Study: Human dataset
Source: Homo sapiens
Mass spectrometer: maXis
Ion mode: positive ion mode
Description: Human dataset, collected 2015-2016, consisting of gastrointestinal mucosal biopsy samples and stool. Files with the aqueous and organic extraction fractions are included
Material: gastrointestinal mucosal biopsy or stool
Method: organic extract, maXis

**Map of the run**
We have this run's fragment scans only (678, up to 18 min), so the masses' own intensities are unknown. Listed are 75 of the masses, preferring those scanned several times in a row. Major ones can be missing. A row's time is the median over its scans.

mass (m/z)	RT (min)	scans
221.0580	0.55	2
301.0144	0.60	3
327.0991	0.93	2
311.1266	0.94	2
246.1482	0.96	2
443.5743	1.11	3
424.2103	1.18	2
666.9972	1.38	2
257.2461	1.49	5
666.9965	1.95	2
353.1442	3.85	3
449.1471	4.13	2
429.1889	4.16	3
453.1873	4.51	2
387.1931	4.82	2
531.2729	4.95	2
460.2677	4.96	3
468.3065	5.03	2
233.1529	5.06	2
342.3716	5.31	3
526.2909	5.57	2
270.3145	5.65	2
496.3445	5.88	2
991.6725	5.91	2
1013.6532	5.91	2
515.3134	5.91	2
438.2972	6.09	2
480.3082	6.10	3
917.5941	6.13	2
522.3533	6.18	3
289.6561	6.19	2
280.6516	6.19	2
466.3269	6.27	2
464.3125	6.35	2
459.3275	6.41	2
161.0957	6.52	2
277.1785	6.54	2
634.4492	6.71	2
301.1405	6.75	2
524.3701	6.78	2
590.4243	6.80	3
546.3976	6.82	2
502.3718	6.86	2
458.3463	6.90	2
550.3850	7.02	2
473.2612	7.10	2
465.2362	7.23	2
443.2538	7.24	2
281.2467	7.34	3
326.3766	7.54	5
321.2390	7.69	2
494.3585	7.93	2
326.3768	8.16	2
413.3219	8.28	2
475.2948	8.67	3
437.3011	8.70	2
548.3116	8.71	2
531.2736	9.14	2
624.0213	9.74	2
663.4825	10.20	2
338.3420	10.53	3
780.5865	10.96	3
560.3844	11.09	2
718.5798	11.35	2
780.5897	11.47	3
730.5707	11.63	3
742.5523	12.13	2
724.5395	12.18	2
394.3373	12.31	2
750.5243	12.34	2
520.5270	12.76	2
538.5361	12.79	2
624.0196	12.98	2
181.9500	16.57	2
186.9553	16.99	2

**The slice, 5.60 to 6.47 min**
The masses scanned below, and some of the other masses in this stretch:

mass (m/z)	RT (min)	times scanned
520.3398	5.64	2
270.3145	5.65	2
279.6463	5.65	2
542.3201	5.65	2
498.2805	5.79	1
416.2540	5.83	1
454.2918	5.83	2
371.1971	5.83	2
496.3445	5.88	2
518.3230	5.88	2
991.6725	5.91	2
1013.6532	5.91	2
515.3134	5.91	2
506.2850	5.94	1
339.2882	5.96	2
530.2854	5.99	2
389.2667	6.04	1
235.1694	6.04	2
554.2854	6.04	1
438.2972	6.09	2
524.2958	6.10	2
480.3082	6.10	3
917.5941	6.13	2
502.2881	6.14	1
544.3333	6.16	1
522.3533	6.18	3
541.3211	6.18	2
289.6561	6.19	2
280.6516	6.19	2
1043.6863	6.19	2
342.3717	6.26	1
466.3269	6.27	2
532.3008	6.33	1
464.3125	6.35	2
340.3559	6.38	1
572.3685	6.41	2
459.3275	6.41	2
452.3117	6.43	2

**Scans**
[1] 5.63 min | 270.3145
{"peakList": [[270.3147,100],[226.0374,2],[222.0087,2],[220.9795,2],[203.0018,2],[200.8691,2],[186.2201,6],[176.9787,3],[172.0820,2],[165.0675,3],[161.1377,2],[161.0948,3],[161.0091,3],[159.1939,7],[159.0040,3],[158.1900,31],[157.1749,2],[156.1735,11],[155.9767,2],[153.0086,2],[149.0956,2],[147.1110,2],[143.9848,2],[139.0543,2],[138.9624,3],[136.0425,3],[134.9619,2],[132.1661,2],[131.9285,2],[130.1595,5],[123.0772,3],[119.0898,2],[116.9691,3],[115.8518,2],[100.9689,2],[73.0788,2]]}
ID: Ion formula C18H40N+; adduct and structure open. Confidence 1.00. Likely class: Organonitrogen compounds. May be an in-source fragment.
Annotated peaks: 270.3147 C18H40N+ precursor; 186.2201 C12H28N+ (loss of C6H12); 158.1900 C10H24N+; 156.1735 C10H22N+

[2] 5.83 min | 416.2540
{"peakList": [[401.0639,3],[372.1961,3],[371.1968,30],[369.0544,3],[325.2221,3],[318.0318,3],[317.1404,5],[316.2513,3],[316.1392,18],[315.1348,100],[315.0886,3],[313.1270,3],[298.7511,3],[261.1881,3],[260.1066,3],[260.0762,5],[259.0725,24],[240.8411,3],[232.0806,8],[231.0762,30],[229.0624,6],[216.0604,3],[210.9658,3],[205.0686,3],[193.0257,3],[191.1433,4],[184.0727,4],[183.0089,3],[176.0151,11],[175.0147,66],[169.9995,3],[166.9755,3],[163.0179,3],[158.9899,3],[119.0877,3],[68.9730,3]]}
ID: Neutral losses: C2H7N to 371.1968. Formula candidates: C21H39NO5P+, score 0.10.

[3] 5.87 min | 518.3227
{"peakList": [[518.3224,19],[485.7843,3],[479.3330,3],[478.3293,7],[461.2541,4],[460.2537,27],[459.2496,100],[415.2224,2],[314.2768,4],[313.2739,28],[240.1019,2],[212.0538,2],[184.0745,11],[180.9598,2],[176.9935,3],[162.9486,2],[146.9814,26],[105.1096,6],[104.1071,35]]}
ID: Ion formula C24H50NNaO7P+; adduct and structure open.

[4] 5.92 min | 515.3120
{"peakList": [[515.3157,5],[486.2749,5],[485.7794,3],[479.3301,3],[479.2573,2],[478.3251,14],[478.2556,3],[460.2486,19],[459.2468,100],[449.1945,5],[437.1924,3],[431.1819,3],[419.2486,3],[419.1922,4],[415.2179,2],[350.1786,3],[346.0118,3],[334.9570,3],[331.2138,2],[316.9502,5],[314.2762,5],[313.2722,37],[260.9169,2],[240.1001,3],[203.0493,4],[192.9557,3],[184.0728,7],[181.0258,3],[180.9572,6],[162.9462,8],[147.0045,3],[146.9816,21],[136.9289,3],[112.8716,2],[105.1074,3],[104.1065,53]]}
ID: Neutral losses: C4H8 to 459.2468. Low-mass fragments fit 104.1065 C5H14NO+. Commonly read as 104.1065 (choline), though other structures fit.

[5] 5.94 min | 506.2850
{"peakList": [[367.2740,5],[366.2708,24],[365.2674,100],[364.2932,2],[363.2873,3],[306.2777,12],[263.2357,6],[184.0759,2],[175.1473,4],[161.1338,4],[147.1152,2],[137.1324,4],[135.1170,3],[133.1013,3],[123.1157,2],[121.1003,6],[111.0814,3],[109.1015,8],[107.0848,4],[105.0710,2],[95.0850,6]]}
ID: Tentative composition C24H45NO8P+.
Annotated peaks: 365.2674 C22H37O4+; 306.2777 C20H36NO+; 263.2357 C18H31O+; 121.1003 C9H13+; 109.1015 C8H13+; 95.0850 C7H11+

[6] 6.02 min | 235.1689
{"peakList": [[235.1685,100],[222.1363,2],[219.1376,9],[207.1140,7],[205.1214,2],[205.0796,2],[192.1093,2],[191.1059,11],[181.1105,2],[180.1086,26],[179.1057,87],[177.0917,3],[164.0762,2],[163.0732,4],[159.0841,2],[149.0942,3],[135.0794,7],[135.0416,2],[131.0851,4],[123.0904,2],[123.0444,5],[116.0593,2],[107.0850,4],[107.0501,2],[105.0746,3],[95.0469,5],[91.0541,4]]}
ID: Likely formula C15H22O2 ([M+H]+, ion C15H23O2+). A better scan would help confirm this. Confidence 0.87.
Annotated peaks: 235.1685 C15H23O2+ precursor; 219.1376 C14H19O2+ (loss of CH4); 191.1059 C12H15O2+ (loss of C3H8); 179.1057 C11H15O2+ (loss of C4H8); 135.0794 C9H11O+; 131.0851 C10H11+; 107.0850 C8H11+; 91.0541 C7H7+

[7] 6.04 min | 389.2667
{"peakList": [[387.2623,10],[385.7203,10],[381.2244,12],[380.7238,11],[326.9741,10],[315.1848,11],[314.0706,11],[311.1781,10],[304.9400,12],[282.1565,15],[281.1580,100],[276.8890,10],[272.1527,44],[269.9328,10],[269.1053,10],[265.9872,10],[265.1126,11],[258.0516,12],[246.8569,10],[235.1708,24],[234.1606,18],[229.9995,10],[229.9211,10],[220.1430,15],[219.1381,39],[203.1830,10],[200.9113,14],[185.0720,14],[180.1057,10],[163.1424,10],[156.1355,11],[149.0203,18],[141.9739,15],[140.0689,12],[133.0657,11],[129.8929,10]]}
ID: Tentative composition C24H37O4+. A better scan would help confirm this. Some main peaks are unassigned, so the spectrum may be mixed.

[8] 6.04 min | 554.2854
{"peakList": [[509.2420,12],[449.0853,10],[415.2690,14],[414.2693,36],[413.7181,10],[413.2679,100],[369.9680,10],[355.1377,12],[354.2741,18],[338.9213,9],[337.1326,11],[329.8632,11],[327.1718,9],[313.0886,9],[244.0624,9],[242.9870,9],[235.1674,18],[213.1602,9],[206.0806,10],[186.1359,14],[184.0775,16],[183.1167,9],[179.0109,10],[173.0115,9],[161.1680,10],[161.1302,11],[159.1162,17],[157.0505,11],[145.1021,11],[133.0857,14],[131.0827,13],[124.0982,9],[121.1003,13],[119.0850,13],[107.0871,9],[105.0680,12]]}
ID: Low-mass fragments fit 159.1162 C12H15+, 133.0857 C6H13O3+, 121.1003 C9H13+, 119.0850 C9H11+.

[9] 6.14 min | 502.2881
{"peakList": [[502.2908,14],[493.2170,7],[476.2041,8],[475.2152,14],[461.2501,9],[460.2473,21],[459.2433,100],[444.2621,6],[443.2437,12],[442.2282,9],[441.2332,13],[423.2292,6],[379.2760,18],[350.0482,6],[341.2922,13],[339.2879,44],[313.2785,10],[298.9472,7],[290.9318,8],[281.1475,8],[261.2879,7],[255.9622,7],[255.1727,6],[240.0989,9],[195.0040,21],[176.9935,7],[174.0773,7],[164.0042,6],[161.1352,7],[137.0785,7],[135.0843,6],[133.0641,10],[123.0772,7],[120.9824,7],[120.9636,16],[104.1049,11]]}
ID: Ion formula C23H46NNaO7P+; adduct and structure open.

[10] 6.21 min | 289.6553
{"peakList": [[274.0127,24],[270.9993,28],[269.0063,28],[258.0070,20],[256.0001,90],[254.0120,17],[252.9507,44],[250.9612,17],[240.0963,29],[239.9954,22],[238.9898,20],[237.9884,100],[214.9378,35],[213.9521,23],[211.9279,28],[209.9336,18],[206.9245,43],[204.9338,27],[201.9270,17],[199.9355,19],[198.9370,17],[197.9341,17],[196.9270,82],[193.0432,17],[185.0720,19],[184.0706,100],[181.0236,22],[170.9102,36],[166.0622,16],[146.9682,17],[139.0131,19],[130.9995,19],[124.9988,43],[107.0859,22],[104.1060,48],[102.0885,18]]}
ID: No annotation.

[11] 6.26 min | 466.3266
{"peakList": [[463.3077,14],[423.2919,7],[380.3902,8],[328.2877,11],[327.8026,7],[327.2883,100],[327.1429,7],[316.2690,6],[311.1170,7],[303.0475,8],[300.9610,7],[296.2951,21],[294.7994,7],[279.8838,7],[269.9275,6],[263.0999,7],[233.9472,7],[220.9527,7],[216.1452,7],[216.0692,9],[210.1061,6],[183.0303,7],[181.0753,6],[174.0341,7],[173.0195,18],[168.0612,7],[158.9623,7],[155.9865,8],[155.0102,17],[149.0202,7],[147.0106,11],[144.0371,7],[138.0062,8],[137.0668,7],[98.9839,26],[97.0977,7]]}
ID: Tentative composition C23H49NO6P+. Confidence 0.80.
Annotated peaks: 327.2883 C20H39O3+; 173.0195 C3H10O6P+; 155.0102 C3H8O5P+; 98.9839 H4O4P+

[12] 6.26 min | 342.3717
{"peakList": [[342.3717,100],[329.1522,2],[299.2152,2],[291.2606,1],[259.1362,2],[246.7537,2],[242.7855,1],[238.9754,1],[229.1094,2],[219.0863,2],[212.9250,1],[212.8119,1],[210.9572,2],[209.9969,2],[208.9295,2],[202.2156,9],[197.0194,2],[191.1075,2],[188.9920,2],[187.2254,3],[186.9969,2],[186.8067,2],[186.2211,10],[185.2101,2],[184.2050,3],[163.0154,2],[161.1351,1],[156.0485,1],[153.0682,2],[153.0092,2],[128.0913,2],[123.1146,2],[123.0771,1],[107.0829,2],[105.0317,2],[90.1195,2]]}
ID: Tentative composition C22H48NO+.

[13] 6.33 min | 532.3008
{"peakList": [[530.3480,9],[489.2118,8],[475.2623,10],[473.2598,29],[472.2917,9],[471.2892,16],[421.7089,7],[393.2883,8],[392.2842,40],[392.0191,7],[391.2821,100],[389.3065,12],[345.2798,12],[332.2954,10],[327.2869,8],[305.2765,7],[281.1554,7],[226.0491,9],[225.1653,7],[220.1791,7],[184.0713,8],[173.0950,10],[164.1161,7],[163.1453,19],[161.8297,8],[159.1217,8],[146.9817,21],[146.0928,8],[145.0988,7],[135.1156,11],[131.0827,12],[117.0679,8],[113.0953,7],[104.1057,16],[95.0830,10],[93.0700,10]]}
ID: Tentative composition C26H47NO8P+. A better scan would help confirm this.

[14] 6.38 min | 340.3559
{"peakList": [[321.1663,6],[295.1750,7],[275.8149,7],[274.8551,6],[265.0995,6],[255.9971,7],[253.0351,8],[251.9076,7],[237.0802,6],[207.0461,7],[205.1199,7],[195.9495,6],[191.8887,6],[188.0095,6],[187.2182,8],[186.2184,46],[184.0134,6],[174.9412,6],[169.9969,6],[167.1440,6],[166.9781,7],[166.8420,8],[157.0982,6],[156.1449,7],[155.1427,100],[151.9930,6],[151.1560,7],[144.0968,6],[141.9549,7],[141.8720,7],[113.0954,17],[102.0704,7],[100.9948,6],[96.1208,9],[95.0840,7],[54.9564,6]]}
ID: Tentative composition C22H46NO+. Confidence 0.54.
Annotated peaks: 155.1427 C10H19O+; 113.0954 C7H13O+; 95.0840 C7H11+

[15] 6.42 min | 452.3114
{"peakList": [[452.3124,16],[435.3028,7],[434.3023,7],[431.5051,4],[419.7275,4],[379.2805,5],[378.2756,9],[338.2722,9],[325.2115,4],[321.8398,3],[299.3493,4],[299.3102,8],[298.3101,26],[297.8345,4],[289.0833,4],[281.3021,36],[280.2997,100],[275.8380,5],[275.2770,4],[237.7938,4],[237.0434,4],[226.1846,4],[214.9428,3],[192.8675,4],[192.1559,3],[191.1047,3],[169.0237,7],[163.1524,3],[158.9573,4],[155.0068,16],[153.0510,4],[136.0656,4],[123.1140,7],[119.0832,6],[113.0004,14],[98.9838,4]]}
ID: Tentatively the lipid LPE O-17:1 (C22H46NO6P, [M+H]+). A better scan would help confirm this. Confidence 0.69.
Annotated peaks: 452.3124 C22H47NO6P+ precursor; 434.3023 C22H45NO5P+ (loss of H2O); 378.2756 C19H41NO4P+ (loss of C3H6O2); 298.3101 C19H40NO+; 280.2997 C19H38N+; 98.9838 H4O4P+

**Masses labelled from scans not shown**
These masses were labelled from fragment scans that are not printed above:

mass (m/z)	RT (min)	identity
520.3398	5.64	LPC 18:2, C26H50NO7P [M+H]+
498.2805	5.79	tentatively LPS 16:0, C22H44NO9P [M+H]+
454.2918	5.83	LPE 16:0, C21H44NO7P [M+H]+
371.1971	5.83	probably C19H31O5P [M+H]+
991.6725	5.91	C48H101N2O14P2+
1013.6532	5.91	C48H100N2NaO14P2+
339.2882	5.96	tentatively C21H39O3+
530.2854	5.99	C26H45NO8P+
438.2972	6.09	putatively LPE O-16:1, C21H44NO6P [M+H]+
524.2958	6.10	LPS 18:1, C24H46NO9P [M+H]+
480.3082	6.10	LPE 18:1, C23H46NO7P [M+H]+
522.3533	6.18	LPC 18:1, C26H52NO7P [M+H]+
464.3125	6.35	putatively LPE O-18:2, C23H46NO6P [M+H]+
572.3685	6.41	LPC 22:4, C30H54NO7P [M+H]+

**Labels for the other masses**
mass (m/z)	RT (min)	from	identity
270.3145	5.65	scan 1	C18H40N+
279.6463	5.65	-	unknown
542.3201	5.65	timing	probably [M+Na]+ of the molecule that gives 520.3398 (LPC 18:2)
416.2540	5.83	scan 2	unknown
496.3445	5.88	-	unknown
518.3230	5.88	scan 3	probably C24H50NNaO7P+
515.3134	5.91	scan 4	unknown
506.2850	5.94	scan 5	tentatively C24H45NO8P+
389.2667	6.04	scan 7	tentatively C24H37O4+ (the spectrum may be mixed)
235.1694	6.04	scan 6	probably C15H22O2 [M+H]+
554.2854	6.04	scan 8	unknown
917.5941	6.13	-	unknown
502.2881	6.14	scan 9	probably C23H46NNaO7P+
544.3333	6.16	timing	probably [M+Na]+ of the molecule that gives 522.3533 (LPC 18:1)
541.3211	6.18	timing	probably [M+NH4]+ of the molecule that gives 524.2958 (LPS 18:1)
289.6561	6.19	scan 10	unknown
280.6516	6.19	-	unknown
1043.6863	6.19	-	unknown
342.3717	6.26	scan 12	tentatively C22H48NO+
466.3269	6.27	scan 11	tentatively C23H49NO6P+
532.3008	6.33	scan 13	tentatively C26H47NO8P+
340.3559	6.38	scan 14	tentatively C22H46NO+
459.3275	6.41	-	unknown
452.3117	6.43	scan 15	tentatively LPE O-17:1, C22H46NO6P [M+H]+

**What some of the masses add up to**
- At 5.64 min, 2 masses probably come from one molecule, LPC 18:2 (C26H50NO7P): 520.3398 [M+H]+ and 542.3201 [M+Na]+.
- At 6.10 min, 2 masses probably come from one molecule, LPS 18:1 (C24H46NO9P): 524.2958 [M+H]+ and 541.3211 [M+NH4]+.
- At 6.18 min, 2 masses probably come from one molecule, LPC 18:1 (C26H52NO7P): 522.3533 [M+H]+ and 544.3333 [M+Na]+.